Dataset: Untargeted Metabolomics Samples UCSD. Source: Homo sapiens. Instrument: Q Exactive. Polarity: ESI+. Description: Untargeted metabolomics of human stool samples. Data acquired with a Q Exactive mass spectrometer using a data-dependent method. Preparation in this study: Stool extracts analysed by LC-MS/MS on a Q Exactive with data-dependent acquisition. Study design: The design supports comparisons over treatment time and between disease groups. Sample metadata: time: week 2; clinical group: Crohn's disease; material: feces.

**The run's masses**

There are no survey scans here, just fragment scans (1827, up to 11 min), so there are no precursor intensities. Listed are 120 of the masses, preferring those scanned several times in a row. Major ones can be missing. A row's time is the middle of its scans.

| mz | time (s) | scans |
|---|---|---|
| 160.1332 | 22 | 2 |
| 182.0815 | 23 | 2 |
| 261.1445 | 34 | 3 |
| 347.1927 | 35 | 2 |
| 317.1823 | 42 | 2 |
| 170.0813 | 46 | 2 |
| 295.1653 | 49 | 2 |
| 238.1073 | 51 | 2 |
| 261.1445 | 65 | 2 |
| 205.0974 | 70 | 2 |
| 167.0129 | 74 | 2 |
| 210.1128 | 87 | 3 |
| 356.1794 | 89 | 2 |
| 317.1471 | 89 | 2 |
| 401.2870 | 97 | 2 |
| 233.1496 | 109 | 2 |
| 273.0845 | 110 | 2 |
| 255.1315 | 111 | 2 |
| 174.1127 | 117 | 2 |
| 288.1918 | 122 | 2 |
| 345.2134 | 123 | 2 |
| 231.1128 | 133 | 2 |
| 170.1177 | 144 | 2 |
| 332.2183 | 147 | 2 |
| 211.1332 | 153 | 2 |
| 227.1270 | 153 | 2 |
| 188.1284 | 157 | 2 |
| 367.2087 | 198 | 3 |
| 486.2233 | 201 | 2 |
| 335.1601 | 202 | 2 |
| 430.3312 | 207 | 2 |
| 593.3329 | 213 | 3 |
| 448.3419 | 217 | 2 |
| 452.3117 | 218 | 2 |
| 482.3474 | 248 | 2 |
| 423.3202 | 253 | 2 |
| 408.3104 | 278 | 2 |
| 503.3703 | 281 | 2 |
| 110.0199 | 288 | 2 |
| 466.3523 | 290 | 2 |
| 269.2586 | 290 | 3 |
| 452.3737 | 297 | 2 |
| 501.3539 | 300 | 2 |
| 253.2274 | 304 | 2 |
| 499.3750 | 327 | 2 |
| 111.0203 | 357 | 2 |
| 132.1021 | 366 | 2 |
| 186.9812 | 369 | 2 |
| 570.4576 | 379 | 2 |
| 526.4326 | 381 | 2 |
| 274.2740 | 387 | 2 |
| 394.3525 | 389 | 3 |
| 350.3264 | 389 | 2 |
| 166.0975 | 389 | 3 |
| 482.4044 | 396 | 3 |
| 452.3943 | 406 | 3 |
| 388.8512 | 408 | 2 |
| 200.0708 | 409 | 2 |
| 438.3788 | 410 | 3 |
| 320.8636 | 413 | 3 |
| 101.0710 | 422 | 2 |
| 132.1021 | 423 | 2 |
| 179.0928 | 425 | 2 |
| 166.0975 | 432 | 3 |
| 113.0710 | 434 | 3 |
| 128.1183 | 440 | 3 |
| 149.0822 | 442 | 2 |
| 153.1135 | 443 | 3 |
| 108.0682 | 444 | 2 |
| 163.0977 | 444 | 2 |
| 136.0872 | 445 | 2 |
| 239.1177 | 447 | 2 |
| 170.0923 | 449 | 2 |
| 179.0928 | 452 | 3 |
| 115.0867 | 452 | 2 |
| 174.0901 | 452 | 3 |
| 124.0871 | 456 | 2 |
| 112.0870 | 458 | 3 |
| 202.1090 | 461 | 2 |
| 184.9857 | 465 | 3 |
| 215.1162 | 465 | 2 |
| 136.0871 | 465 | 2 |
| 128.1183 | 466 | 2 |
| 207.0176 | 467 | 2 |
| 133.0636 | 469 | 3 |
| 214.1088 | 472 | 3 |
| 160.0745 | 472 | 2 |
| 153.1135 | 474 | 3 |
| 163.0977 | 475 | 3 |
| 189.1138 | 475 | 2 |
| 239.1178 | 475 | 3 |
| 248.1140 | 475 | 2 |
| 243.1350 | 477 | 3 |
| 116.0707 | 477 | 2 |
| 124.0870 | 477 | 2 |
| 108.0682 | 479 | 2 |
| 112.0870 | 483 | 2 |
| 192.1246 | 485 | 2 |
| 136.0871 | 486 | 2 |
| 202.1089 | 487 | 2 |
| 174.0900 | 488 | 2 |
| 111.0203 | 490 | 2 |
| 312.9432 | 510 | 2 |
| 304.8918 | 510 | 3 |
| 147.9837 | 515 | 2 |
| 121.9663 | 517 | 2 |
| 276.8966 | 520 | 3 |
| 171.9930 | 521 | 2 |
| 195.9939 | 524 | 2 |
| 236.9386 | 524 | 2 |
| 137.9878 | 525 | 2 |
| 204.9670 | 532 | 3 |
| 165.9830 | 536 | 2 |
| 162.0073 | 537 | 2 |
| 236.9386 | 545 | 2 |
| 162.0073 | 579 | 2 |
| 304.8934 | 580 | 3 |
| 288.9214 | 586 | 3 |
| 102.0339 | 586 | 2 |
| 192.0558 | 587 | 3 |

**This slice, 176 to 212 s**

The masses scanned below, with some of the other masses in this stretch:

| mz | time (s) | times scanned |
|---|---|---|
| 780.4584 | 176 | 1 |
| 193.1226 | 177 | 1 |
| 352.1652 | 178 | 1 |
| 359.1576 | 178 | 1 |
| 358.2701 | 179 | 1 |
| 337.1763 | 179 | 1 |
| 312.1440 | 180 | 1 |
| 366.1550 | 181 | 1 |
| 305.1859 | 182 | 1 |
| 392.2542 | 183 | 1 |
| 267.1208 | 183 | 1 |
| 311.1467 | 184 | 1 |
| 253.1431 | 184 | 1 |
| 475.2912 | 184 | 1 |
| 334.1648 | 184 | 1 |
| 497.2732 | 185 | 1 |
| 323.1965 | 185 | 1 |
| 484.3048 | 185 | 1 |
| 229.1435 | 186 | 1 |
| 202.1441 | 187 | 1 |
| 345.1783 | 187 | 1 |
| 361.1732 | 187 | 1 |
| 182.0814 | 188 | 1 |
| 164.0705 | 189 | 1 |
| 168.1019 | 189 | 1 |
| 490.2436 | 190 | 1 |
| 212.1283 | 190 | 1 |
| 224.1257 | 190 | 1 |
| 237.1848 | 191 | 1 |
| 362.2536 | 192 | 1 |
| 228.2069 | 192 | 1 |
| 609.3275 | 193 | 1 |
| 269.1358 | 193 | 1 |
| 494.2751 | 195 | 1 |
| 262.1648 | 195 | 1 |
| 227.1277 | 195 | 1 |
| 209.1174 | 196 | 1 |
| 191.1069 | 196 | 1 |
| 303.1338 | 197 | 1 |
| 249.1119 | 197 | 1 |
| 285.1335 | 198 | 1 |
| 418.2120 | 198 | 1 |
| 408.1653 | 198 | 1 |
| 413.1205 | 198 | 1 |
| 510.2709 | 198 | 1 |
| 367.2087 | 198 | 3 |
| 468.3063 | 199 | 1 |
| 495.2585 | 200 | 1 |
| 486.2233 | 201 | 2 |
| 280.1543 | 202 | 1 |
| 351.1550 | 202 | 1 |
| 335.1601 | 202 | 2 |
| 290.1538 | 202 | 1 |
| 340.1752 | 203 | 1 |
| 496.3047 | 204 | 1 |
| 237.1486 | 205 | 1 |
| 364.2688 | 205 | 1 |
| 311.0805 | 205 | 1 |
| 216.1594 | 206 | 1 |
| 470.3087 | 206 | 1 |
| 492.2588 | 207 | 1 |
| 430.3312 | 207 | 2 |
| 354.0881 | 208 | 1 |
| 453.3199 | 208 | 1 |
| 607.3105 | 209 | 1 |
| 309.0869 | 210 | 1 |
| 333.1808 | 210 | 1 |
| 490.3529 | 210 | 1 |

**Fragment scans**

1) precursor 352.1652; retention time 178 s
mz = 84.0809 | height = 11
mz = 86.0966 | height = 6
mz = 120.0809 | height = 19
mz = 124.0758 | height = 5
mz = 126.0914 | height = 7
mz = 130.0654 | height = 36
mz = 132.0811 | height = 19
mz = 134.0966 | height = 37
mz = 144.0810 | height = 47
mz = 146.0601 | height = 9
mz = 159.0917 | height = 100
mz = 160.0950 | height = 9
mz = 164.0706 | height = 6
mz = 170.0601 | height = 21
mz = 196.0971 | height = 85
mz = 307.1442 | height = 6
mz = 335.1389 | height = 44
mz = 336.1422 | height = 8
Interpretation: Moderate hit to Trp-Phe, NC(Cc1c[nH]c2ccccc12)C(=O)NC(Cc1ccccc1)C(=O)O; C20H21N3O3 as [M+H]+. The formula is firmer than the structure. Belongs to Organic acids and derivatives / Carboxylic acids and derivatives.
Peaks:
- 120.0809 C8H10N+
- 130.0654 C9H8N+
- 132.0811 C9H10N+
- 144.0810 C10H10N+
- 146.0601 C9H8NO+
- 159.0917 C10H11N2+
- 170.0601 C11H8NO+
- 307.1442 C19H19N2O2+
- 335.1389 C20H19N2O3+

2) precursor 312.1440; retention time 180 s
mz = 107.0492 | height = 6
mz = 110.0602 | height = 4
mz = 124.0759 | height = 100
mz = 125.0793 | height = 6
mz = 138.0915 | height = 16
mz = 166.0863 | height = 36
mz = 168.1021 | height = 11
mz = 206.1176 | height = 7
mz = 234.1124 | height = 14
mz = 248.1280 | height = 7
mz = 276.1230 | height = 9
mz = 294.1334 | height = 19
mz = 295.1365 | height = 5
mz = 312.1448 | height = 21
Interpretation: Ion formula C15H22NO6+; adduct and structure open.
Peaks:
- 107.0492 C7H7O+
- 110.0602 C6H8NO+
- 124.0759 C7H10NO+
- 138.0915 C8H12NO+
- 166.0863 C9H12NO2+
- 168.1021 C9H14NO2+
- 206.1176 C12H16NO2+
- 234.1124 C13H16NO3+
- 248.1280 C14H18NO3+
- 276.1230 C15H18NO4+
- 294.1334 C15H20NO5+
- 312.1448 C15H22NO6+ precursor

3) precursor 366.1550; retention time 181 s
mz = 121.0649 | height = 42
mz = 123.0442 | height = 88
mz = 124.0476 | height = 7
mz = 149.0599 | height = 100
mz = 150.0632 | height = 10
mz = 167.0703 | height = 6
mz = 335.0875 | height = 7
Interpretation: Ion C18H24NO7+, likely [M+NH4]+ of C18H20O7; structure open.
Peaks:
- 121.0649 C8H9O+
- 123.0442 C7H7O2+
- 149.0599 C9H9O2+
- 167.0703 C9H11O3+

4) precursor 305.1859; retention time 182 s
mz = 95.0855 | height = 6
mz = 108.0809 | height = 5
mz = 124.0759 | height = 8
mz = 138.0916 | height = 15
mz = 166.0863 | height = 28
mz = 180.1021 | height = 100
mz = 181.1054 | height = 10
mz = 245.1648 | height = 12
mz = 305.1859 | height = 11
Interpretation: Ion formula C17H25N2O3+; adduct and structure open.
Peaks:
- 95.0855 C7H11+
- 108.0809 C7H10N+
- 124.0759 C7H10NO+
- 138.0916 C8H12NO+
- 166.0863 C9H12NO2+
- 180.1021 C10H14NO2+
- 245.1648 C15H21N2O+
- 305.1859 C17H25N2O3+ precursor

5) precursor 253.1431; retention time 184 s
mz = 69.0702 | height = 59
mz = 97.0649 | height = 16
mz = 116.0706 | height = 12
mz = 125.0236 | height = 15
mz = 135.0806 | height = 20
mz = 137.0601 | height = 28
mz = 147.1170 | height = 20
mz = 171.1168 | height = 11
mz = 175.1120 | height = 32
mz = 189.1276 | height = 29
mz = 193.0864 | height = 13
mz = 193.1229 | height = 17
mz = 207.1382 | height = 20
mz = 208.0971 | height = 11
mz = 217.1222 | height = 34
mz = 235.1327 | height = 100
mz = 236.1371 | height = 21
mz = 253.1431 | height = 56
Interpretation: Ion C14H21O4+, likely [M+H]+ of C14H20O4; structure open.
Peaks:
- 69.0702 C5H9+
- 97.0649 C6H9O+
- 125.0236 C6H5O3+
- 135.0806 C9H11O+
- 137.0601 C8H9O2+
- 147.1170 C11H15+
- 171.1168 C13H15+
- 175.1120 C12H15O+
- 189.1276 C13H17O+
- 193.0864 C11H13O3+
- 193.1229 C12H17O2+
- 207.1382 C13H19O2+
- 217.1222 C14H17O2+
- 235.1327 C14H19O3+
- 253.1431 C14H21O4+ precursor

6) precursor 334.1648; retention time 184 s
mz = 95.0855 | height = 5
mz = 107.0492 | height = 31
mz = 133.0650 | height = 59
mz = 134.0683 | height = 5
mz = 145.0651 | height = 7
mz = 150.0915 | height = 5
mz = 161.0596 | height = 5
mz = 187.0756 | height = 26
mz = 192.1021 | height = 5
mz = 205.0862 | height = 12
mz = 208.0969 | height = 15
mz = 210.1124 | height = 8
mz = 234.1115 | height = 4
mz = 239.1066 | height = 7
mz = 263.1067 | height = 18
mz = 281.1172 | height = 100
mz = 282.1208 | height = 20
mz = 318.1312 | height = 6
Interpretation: Ion C18H24NO5+, likely [M+NH4]+ of C18H20O5; structure open.
Peaks:
- 95.0855 C7H11+
- 107.0492 C7H7O+
- 133.0650 C9H9O+
- 145.0651 C10H9O+
- 150.0915 C9H12NO+
- 161.0596 C10H9O2+
- 187.0756 C12H11O2+
- 192.1021 C11H14NO2+
- 205.0862 C12H13O3+
- 208.0969 C11H14NO3+
- 210.1124 C11H16NO3+
- 239.1066 C16H15O2+
- 263.1067 C18H15O2+
- 281.1172 C18H17O3+

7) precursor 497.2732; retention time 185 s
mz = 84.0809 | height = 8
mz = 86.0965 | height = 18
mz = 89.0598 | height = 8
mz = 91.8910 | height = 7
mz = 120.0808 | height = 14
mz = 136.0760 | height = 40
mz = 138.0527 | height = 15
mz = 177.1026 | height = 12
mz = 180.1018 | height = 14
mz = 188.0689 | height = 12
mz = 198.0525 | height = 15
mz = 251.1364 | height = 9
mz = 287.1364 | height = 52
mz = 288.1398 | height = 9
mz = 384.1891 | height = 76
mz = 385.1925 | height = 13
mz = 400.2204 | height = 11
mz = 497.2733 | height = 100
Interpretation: Ion C25H38N4NaO5+, likely [M+Na]+ of C25H38N4O5; structure open. Class: Polypeptides.
Peaks:
- 84.0809 C5H10N+
- 86.0965 C5H12N+
- 120.0808 C8H10N+
- 136.0760 C8H10NO+
- 138.0527 C5H9NNaO2+
- 177.1026 C10H13N2O+
- 180.1018 C10H14NO2+
- 188.0689 C9H11NNaO2+
- 198.0525 C10H9NNaO2+
- 251.1364 C11H20N2NaO3+
- 287.1364 C14H20N2NaO3+
- 384.1891 C19H27N3NaO4+
- 400.2204 C20H31N3NaO4+
- 497.2733 C25H38N4NaO5+ precursor
Candidates for C25H38N4O5 [M+Na]+, with the chance of each:
- CCC(C)C(NC(=O)C1CCCN1C(=O)C(Cc1ccccc1)NC(=O)C(N)C(C)C)C(=O)O (in silico) (7%)
- CC(C)CC(NC(=O)C1CCCN1C(=O)C(Cc1ccccc1)NC(=O)C(N)C(C)C)C(=O)O (in silico) (6%)
- not listed (87%)

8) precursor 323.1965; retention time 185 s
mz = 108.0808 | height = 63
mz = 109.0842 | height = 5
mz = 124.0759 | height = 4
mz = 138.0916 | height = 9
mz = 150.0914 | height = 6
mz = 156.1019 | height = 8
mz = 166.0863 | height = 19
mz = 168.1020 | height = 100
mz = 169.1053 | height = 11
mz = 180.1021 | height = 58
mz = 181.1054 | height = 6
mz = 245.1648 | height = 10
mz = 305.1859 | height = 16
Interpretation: Ion formula probably C17H27N2O4+.
Peaks:
- 108.0808 C7H10N+
- 124.0759 C7H10NO+
- 138.0916 C8H12NO+
- 150.0914 C9H12NO+
- 156.1019 C8H14NO2+
- 166.0863 C9H12NO2+
- 168.1020 C9H14NO2+
- 180.1021 C10H14NO2+
- 245.1648 C15H21N2O+
- 305.1859 C17H25N2O3+

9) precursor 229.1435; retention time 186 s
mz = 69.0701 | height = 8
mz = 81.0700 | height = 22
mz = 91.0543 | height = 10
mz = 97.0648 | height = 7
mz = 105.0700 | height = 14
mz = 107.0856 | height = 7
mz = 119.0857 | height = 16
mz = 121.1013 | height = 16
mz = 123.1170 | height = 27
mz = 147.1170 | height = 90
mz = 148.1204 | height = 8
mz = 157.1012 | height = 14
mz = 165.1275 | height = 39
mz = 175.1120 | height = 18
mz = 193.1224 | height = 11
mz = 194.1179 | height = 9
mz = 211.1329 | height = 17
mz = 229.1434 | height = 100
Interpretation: [M+H]+ of C12H20O4. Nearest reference: FA 12:2;O2; the fit is partial. Belongs to fatty acid.
Peaks:
- 69.0701 C5H9+
- 81.0700 C6H9+
- 91.0543 C7H7+
- 97.0648 C6H9O+
- 105.0700 C8H9+
- 107.0856 C8H11+
- 119.0857 C9H11+
- 121.1013 C9H13+
- 123.1170 C9H15+
- 147.1170 C11H15+
- 157.1012 C12H13+
- 165.1275 C11H17O+
- 175.1120 C12H15O+
- 193.1224 C12H17O2+
- 229.1434 C12H21O4+ precursor

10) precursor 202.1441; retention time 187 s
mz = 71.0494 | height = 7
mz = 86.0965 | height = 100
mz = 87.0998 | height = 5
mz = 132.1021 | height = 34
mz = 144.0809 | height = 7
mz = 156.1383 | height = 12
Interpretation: Ion C10H20NO3+, likely [M+H]+ of C10H19NO3; structure open. Class: Carboxylic acids and derivatives.
Peaks:
- 71.0494 C4H7O+
- 86.0965 C5H12N+
- 132.1021 C6H14NO2+
- 156.1383 C9H18NO+

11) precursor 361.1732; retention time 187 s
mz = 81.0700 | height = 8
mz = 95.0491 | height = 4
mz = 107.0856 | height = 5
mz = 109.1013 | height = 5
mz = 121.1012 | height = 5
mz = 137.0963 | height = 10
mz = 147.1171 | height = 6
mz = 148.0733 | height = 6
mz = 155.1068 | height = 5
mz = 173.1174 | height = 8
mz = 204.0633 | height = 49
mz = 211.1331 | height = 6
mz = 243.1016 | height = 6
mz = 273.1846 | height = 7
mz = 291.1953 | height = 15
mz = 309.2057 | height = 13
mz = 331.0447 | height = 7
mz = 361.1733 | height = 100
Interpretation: Ion formula C17H26N2NaO5+; adduct and structure open. This ion alone may not settle the call.
Peaks:
- 81.0700 C6H9+
- 95.0491 C6H7O+
- 107.0856 C8H11+
- 109.1013 C8H13+
- 121.1012 C9H13+
- 137.0963 C9H13O+
- 147.1171 C11H15+
- 148.0733 C7H11NNaO+
- 155.1068 C9H15O2+
- 173.1174 C9H17O3+
- 204.0633 C9H11NNaO3+
- 211.1331 C12H19O3+
- 243.1016 C15H15O3+
- 361.1733 C17H26N2NaO5+ precursor

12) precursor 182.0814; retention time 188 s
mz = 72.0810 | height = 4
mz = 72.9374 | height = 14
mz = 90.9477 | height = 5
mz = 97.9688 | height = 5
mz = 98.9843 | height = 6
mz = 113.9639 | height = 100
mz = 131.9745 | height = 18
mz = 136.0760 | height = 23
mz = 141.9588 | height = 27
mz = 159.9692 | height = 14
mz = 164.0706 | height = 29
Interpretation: Ion formula probably C9H12NO3+. Some main peaks are unassigned, so the spectrum may be mixed.

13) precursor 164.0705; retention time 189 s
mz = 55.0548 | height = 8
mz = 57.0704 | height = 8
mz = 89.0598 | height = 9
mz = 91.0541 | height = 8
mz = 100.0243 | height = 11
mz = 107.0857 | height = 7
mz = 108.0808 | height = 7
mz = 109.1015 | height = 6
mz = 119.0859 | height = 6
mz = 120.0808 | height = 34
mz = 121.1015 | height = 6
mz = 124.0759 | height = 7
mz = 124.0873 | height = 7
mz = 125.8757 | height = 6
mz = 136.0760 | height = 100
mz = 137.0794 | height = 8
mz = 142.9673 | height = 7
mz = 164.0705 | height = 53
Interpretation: Ion formula C9H10NO2+; adduct and structure open.
Peaks:
- 55.0548 C4H7+
- 91.0541 C7H7+
- 108.0808 C7H10N+
- 120.0808 C8H10N+
- 136.0760 C8H10NO+
- 164.0705 C9H10NO2+ precursor

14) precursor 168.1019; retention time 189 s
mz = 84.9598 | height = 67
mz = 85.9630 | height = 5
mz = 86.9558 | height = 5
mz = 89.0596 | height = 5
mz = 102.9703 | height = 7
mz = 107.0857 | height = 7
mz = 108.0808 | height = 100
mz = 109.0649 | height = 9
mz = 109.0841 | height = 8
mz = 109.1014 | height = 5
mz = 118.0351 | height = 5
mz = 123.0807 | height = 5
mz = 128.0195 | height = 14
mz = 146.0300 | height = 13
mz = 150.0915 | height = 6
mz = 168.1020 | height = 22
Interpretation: Ion C9H14NO2+, likely [M+H]+ of C9H13NO2; structure open. A better scan would help confirm this.
Peaks:
- 107.0857 C8H11+
- 108.0808 C7H10N+
- 109.0649 C7H9O+
- 109.1014 C8H13+
- 123.0807 C8H11O+
- 150.0915 C9H12NO+
- 168.1020 C9H14NO2+ precursor

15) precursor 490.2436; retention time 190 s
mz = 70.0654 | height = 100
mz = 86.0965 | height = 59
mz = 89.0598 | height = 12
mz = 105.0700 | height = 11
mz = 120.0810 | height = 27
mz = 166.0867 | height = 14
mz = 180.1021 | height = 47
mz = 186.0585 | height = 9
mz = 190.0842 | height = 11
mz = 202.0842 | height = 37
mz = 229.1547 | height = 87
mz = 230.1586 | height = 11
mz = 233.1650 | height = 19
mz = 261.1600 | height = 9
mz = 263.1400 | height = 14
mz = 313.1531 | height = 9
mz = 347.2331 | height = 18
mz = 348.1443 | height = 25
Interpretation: Fragments with one fitting formula: 166.0867 C9H12NO2+, 120.0810 C8H10N+, 105.0700 C8H9+, 89.0598 C4H9O2+, 86.0965 C5H12N+, 70.0654 C4H8N+.

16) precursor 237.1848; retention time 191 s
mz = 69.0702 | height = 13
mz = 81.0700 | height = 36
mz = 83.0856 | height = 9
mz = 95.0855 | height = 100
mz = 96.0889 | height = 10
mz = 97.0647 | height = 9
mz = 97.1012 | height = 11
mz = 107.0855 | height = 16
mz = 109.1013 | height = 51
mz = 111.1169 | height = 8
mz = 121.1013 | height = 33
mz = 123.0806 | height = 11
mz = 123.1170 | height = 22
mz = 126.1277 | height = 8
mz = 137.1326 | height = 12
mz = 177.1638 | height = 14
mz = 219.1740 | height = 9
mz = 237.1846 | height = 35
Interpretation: Ion C15H25O2+, likely [M+H]+ of C15H24O2; structure open.
Peaks:
- 69.0702 C5H9+
- 81.0700 C6H9+
- 83.0856 C6H11+
- 95.0855 C7H11+
- 97.0647 C6H9O+
- 97.1012 C7H13+
- 107.0855 C8H11+
- 109.1013 C8H13+
- 111.1169 C8H15+
- 121.1013 C9H13+
- 123.0806 C8H11O+
- 123.1170 C9H15+
- 137.1326 C10H17+
- 177.1638 C13H21+
- 219.1740 C15H23O+
- 237.1846 C15H25O2+ precursor

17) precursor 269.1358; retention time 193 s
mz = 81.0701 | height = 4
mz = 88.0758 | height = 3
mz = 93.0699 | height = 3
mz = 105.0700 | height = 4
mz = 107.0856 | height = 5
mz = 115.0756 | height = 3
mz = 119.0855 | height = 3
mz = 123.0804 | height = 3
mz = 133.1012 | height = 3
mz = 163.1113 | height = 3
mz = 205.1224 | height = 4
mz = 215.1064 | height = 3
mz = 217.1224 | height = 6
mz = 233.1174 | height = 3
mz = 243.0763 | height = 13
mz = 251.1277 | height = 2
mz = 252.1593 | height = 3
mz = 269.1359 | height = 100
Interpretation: Ion formula C12H22NaO5+; adduct and structure open. This ion alone may not settle the call.

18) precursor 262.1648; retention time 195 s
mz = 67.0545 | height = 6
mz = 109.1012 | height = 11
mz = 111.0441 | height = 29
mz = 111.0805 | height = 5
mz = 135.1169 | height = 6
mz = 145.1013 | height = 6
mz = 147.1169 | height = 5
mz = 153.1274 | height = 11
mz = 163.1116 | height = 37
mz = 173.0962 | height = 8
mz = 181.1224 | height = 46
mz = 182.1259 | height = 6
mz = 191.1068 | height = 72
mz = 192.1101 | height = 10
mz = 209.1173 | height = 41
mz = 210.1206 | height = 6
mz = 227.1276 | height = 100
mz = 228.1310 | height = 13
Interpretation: Ion C12H24NO5+, likely [M+NH4]+ of C12H20O5; structure open.
Peaks:
- 67.0545 C5H7+
- 109.1012 C8H13+
- 111.0441 C6H7O2+
- 111.0805 C7H11O+
- 135.1169 C10H15+
- 145.1013 C11H13+
- 147.1169 C11H15+
- 153.1274 C10H17O+
- 163.1116 C11H15O+
- 173.0962 C12H13O+
- 181.1224 C11H17O2+
- 191.1068 C12H15O2+
- 209.1173 C12H17O3+
- 227.1276 C12H19O4+

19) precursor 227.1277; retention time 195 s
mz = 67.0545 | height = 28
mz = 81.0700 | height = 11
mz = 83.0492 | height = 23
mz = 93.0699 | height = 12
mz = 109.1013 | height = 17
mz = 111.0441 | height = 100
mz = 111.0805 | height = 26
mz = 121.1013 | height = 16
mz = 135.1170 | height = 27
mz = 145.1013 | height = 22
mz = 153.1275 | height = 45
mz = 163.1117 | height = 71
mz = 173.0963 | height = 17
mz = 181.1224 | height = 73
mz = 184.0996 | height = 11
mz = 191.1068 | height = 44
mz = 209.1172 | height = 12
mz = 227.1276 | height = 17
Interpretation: Comes out with scan 18, and the two masses fit one molecule, C12H20O5, as [M+NH4]+ there and [M+H-H2O]+ here. The ion is then C12H19O4+.
Peaks:
- 67.0545 C5H7+
- 81.0700 C6H9+
- 83.0492 C5H7O+
- 93.0699 C7H9+
- 109.1013 C8H13+
- 111.0441 C6H7O2+
- 111.0805 C7H11O+
- 121.1013 C9H13+
- 135.1170 C10H15+
- 145.1013 C11H13+
- 153.1275 C10H17O+
- 163.1117 C11H15O+
- 173.0963 C12H13O+
- 181.1224 C11H17O2+
- 191.1068 C12H15O2+
- 209.1172 C12H17O3+
- 227.1276 C12H19O4+ precursor

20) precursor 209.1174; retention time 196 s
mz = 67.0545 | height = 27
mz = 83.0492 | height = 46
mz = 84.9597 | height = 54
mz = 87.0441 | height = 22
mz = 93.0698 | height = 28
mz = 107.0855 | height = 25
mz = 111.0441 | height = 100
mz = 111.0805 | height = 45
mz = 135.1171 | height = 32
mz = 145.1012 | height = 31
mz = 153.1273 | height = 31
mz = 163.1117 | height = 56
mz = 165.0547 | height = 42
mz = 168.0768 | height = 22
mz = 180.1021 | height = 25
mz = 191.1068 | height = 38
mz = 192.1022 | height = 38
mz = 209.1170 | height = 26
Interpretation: Appears at about the same time as scan 18, and together they fit one molecule, C12H20O5, as [M+NH4]+ there and [M+H-2H2O]+ here. The ion is then C12H17O3+.
Peaks:
- 67.0545 C5H7+
- 83.0492 C5H7O+
- 87.0441 C4H7O2+
- 93.0698 C7H9+
- 107.0855 C8H11+
- 111.0441 C6H7O2+
- 111.0805 C7H11O+
- 135.1171 C10H15+
- 145.1012 C11H13+
- 153.1273 C10H17O+
- 163.1117 C11H15O+
- 165.0547 C9H9O3+
- 191.1068 C12H15O2+
- 209.1170 C12H17O3+ precursor

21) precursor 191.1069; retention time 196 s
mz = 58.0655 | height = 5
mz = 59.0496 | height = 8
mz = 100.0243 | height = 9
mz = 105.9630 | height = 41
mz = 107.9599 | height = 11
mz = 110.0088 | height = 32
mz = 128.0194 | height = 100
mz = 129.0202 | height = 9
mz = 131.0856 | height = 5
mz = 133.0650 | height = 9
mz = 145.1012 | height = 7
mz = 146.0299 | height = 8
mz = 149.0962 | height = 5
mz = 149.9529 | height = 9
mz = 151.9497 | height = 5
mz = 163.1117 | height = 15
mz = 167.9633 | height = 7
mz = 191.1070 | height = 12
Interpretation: Ion formula probably C12H15O2+. This ion alone may not settle the call. Some main peaks are unassigned, so the spectrum may be mixed.

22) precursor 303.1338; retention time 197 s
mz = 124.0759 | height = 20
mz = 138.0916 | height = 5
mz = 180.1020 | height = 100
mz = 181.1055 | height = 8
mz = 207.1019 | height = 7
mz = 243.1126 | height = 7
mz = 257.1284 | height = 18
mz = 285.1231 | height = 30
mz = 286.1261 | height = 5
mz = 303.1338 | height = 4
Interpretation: Ion formula C16H19N2O4+; adduct and structure open.
Peaks:
- 124.0759 C7H10NO+
- 138.0916 C8H12NO+
- 180.1020 C10H14NO2+
- 207.1019 C12H15O3+
- 243.1126 C14H15N2O2+
- 257.1284 C15H17N2O2+
- 285.1231 C16H17N2O3+
- 303.1338 C16H19N2O4+ precursor

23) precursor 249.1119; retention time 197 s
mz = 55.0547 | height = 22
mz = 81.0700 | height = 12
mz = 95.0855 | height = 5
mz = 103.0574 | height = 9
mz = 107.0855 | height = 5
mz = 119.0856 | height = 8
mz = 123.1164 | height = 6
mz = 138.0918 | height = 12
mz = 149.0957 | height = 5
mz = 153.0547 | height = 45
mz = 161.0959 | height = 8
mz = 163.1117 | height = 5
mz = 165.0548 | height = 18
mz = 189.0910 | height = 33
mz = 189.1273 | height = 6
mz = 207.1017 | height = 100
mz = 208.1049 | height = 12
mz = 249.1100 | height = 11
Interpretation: Ion formula C14H17O4+; adduct and structure open.
Peaks:
- 55.0547 C4H7+
- 81.0700 C6H9+
- 95.0855 C7H11+
- 107.0855 C8H11+
- 119.0856 C9H11+
- 149.0957 C10H13O+
- 153.0547 C8H9O3+
- 161.0959 C11H13O+
- 163.1117 C11H15O+
- 165.0548 C9H9O3+
- 189.0910 C12H13O2+
- 207.1017 C12H15O3+
- 249.1100 C14H17O4+ precursor

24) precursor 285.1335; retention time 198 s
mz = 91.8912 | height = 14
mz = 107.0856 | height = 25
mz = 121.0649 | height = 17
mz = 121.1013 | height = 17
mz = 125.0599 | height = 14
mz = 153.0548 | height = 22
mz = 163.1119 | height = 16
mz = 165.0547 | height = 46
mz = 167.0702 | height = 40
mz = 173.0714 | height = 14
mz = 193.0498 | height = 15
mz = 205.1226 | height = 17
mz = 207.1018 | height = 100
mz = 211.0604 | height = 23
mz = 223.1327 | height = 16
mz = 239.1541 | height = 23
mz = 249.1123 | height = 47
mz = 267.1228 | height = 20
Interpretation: Ion C14H21O6+, likely [M+H]+ of C14H20O6; structure open.
Peaks:
- 107.0856 C8H11+
- 121.0649 C8H9O+
- 121.1013 C9H13+
- 125.0599 C7H9O2+
- 153.0548 C8H9O3+
- 163.1119 C11H15O+
- 165.0547 C9H9O3+
- 167.0702 C9H11O3+
- 205.1226 C13H17O2+
- 207.1018 C12H15O3+
- 211.0604 C10H11O5+
- 223.1327 C13H19O3+
- 249.1123 C14H17O4+
- 267.1228 C14H19O5+
Candidates for C14H20O6 [M+H]+, with the chance of each:
- Cc1c(CCCC(C)O)oc(CCC(=O)O)c1C(=O)O (29%)
- CCC(O)CCc1oc(CCC(=O)O)c(C(=O)O)c1C (in silico) (3%)
- not listed (68%)

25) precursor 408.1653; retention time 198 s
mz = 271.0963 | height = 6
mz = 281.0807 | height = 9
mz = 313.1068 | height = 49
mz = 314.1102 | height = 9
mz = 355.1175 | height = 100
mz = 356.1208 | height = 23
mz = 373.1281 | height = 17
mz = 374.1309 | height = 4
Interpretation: [M+NH4]+ of C20H22O8; best candidate, uncertain: COc1cc(CCC(=O)O)cc(-c2cc(CCC(=O)O)cc(OC)c2O)c1O. Class: Phenylpropanoic acids.
Peaks:
- 271.0963 C16H15O4+
- 281.0807 C17H13O4+
- 313.1068 C18H17O5+
- 355.1175 C20H19O6+
- 373.1281 C20H21O7+
Candidates for C20H22O8 [M+NH4]+, with the chance of each:
- COc1cc(CCC(=O)O)cc(-c2cc(CCC(=O)O)cc(OC)c2O)c1O (64%)
- not listed (36%)

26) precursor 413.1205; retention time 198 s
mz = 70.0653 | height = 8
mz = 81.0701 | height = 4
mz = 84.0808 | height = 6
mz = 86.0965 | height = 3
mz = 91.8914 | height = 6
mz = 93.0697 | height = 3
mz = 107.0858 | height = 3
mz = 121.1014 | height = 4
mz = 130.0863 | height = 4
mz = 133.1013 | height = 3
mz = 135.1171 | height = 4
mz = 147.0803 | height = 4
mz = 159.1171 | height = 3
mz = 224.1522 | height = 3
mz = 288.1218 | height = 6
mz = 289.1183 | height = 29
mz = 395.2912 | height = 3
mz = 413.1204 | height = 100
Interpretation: Appears at about the same time as scan 25, and together they fit one molecule, C20H22O8, as [M+NH4]+ there and [M+Na]+ here. From this scan alone: Fragments with one fitting formula: 159.1171 C12H15+, 135.1171 C10H15+, 133.1013 C10H13+, 130.0863 C6H12NO2+, 121.1014 C9H13+, 107.0858 C8H11+, 93.0697 C7H9+, 86.0965 C5H12N+, 84.0808 C5H10N+, 81.0701 C6H9+, 70.0653 C4H8N+.

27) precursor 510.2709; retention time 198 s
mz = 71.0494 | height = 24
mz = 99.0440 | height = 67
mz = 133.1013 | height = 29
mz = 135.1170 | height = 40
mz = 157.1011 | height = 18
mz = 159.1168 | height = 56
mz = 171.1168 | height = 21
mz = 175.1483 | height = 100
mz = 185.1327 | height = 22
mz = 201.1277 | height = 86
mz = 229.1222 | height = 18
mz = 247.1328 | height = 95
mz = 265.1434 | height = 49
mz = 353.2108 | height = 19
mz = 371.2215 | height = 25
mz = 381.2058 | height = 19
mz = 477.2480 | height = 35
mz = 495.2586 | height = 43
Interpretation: Ion formula probably C26H40NO9+. The call may need more than this one scan.
Peaks:
- 71.0494 C4H7O+
- 99.0440 C5H7O2+
- 133.1013 C10H13+
- 135.1170 C10H15+
- 157.1011 C12H13+
- 159.1168 C12H15+
- 171.1168 C13H15+
- 175.1483 C13H19+
- 185.1327 C14H17+
- 201.1277 C14H17O+
- 229.1222 C15H17O2+
- 247.1328 C15H19O3+
- 265.1434 C15H21O4+
- 353.2108 C23H29O3+
- 371.2215 C23H31O4+
- 381.2058 C24H29O4+

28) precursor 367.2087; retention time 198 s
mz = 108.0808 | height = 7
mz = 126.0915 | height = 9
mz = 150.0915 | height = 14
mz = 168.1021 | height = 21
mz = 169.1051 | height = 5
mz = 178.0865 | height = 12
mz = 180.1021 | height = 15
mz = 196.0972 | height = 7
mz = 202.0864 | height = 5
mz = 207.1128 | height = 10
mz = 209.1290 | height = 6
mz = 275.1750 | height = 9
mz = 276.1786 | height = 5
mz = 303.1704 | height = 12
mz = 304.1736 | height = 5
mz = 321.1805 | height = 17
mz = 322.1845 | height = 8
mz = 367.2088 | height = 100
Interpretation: Fragments with one fitting formula: 150.0915 C9H12NO+, 126.0915 C7H12NO+, 108.0808 C7H10N+.

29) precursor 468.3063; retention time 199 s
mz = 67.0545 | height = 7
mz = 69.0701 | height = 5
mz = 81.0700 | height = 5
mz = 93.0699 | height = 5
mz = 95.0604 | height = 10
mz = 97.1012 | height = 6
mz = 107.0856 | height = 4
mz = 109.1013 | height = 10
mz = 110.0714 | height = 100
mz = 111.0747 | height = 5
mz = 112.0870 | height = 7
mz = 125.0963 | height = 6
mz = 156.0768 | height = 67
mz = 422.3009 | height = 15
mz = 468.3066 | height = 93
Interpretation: Ion C24H42N3O6+, likely [M+H]+ of C24H41N3O6; structure open.
Peaks:
- 67.0545 C5H7+
- 69.0701 C5H9+
- 81.0700 C6H9+
- 93.0699 C7H9+
- 95.0604 C5H7N2+
- 97.1012 C7H13+
- 107.0856 C8H11+
- 109.1013 C8H13+
- 110.0714 C5H8N3+
- 112.0870 C5H10N3+
- 125.0963 C8H13O+
- 156.0768 C6H10N3O2+
- 422.3009 C23H40N3O4+
- 468.3066 C24H42N3O6+ precursor

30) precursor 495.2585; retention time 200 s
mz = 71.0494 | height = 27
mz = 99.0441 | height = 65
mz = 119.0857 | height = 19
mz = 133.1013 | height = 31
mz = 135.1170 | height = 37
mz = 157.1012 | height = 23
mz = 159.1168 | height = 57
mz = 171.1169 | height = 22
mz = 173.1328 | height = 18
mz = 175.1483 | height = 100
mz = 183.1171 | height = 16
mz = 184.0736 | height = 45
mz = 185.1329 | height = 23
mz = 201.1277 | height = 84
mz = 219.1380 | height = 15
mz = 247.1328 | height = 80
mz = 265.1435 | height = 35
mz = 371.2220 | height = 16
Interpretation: Candidate ion formulas, none certain: C26H39O9+, score 0.92. Under C26H39O9+: assigned ions: 371.2220 C23H31O4+, 265.1435 C15H21O4+, 247.1328 C15H19O3+, 219.1380 C14H19O2+, 201.1277 C14H17O+, 185.1329 C14H17+, 183.1171 C14H15+, 175.1483 C13H19+, 173.1328 C13H17+, 171.1169 C13H15+, 159.1168 C12H15+, 157.1012 C12H13+, 135.1170 C10H15+, 133.1013 C10H13+, 119.0857 C9H11+, 99.0441 C5H7O2+, 71.0494 C4H7O+.

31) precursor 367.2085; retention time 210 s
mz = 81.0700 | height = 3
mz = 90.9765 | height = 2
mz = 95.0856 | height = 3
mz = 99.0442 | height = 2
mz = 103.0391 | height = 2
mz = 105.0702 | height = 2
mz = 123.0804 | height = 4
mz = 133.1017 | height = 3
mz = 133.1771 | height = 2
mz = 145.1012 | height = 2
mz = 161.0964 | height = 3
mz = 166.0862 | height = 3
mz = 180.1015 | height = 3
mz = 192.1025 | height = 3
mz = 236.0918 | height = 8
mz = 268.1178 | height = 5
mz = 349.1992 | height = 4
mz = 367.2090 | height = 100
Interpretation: Ion formula probably C18H32NaO6+. A better scan would help confirm this.
Peaks:
- 81.0700 C6H9+
- 95.0856 C7H11+
- 99.0442 C5H7O2+
- 103.0391 C4H7O3+
- 105.0702 C8H9+
- 123.0804 C8H11O+
- 133.1017 C10H13+
- 145.1012 C11H13+
- 161.0964 C11H13O+
- 349.1992 C18H30NaO5+
- 367.2090 C18H32NaO6+ precursor

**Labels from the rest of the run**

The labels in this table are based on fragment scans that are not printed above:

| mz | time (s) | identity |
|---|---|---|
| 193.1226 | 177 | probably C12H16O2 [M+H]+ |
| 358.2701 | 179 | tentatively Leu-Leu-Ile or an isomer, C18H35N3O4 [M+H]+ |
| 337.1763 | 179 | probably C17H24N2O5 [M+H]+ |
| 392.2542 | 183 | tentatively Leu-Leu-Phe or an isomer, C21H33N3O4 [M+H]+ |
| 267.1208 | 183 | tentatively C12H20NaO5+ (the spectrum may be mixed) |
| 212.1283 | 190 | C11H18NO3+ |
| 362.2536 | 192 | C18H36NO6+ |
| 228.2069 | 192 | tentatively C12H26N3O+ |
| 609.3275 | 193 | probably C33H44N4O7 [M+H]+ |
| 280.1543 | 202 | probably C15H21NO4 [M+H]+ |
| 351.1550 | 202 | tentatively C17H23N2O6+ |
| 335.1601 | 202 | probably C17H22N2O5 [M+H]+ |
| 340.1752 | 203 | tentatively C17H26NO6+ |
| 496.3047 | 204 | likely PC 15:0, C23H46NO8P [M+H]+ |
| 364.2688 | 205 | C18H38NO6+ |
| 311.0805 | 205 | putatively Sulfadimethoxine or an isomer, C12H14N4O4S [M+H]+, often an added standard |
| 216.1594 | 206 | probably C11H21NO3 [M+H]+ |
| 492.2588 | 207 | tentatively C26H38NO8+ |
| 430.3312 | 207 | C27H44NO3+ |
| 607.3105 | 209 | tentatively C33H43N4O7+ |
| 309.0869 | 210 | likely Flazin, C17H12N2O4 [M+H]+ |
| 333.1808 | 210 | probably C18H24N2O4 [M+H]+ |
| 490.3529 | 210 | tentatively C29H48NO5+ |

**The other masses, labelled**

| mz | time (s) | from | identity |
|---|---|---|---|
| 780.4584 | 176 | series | likely an ethoxylated polymer, one of a series with steps of C2H4O |
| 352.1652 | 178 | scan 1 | tentatively Trp-Phe or an isomer, C20H21N3O3 [M+H]+ |
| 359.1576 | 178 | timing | probably [M+Na]+ of the molecule that gives 337.1763 (C17H24N2O5) |
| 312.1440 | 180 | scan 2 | C15H22NO6+ |
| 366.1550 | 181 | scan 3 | probably C18H20O7 [M+NH4]+ |
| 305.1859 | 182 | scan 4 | C17H25N2O3+ |
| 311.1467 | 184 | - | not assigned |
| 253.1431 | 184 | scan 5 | probably C14H20O4 [M+H]+ |
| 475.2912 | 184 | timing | probably [M+H]+ of the molecule that gives 497.2732 (C25H38N4O5) |
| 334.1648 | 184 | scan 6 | probably C18H20O5 [M+NH4]+ |
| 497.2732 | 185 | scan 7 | probably C25H38N4O5 [M+Na]+ |
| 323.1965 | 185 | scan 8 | tentatively C17H27N2O4+ |
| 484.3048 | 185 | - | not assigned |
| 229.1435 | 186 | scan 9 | tentatively FA 12:2;O2 or an isomer, C12H20O4 [M+H]+ |
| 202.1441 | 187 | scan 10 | probably C10H19NO3 [M+H]+ |
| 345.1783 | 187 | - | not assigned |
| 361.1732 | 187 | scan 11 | probably C17H26N2NaO5+ |
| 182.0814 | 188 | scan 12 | tentatively C9H12NO3+ (the spectrum may be mixed) |
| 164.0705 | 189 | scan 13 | C9H10NO2+ |
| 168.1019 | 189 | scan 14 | probably C9H13NO2 [M+H]+ |
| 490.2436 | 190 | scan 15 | not assigned |
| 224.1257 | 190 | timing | probably [M+Na]+ of the molecule that gives 202.1441 (C10H19NO3) |
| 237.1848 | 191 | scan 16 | probably C15H24O2 [M+H]+ |
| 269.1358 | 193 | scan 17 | probably C12H22NaO5+ |
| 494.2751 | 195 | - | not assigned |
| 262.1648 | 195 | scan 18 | probably C12H20O5 [M+NH4]+ |
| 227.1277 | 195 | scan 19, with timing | probably [M+H-H2O]+ of the molecule that gives 262.1648 (C12H20O5) |
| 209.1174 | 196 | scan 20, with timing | probably [M+H-2H2O]+ of the molecule that gives 262.1648 (C12H20O5) |
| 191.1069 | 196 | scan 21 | tentatively C12H15O2+ (the spectrum may be mixed) |
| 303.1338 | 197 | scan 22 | C16H19N2O4+ |
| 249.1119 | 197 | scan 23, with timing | probably [M+H-2H2O]+ of the molecule that gives 285.1335 (C14H20O6) |
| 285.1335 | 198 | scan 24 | probably C14H20O6 [M+H]+ |
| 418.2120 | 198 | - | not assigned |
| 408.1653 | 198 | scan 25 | tentatively COc1cc(CCC(=O)O)cc(-c2cc(CCC(=O)O)cc(OC)c2O)c1O, C20H22O8 [M+NH4]+ |
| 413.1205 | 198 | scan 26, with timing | probably [M+Na]+ of the molecule that gives 408.1653 (C20H22O8) |
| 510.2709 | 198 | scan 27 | tentatively C26H40NO9+ |
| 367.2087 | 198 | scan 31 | tentatively C18H32NaO6+ |
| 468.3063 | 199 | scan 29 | probably C24H41N3O6 [M+H]+ |
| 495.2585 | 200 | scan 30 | not assigned |
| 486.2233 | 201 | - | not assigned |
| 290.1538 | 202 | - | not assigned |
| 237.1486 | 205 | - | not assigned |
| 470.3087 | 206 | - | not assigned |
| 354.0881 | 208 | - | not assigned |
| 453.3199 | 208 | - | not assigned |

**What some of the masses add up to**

- At 179 s, 2 masses probably come from one molecule, C17H24N2O5: 337.1763 [M+H]+ and 359.1576 [M+Na]+.
- At 185 s, 2 masses probably come from one molecule, C25H38N4O5: 497.2732 [M+Na]+ and 475.2912 [M+H]+.
- At 187 s, 2 masses probably come from one molecule, C10H19NO3: 202.1441 [M+H]+ and 224.1257 [M+Na]+.
- At 195 s, 3 masses probably come from one molecule, C12H20O5: 262.1648 [M+NH4]+, 227.1277 [M+H-H2O]+ and 209.1174 [M+H-2H2O]+.
- At 198 s, 2 masses probably come from one molecule, C14H20O6: 285.1335 [M+H]+ and 249.1119 [M+H-2H2O]+.
- At 198 s, 2 masses probably come from one molecule, tentatively COc1cc(CCC(=O)O)cc(-c2cc(CCC(=O)O)cc(OC)c2O)c1O (C20H22O8): 408.1653 [M+NH4]+ and 413.1205 [M+Na]+.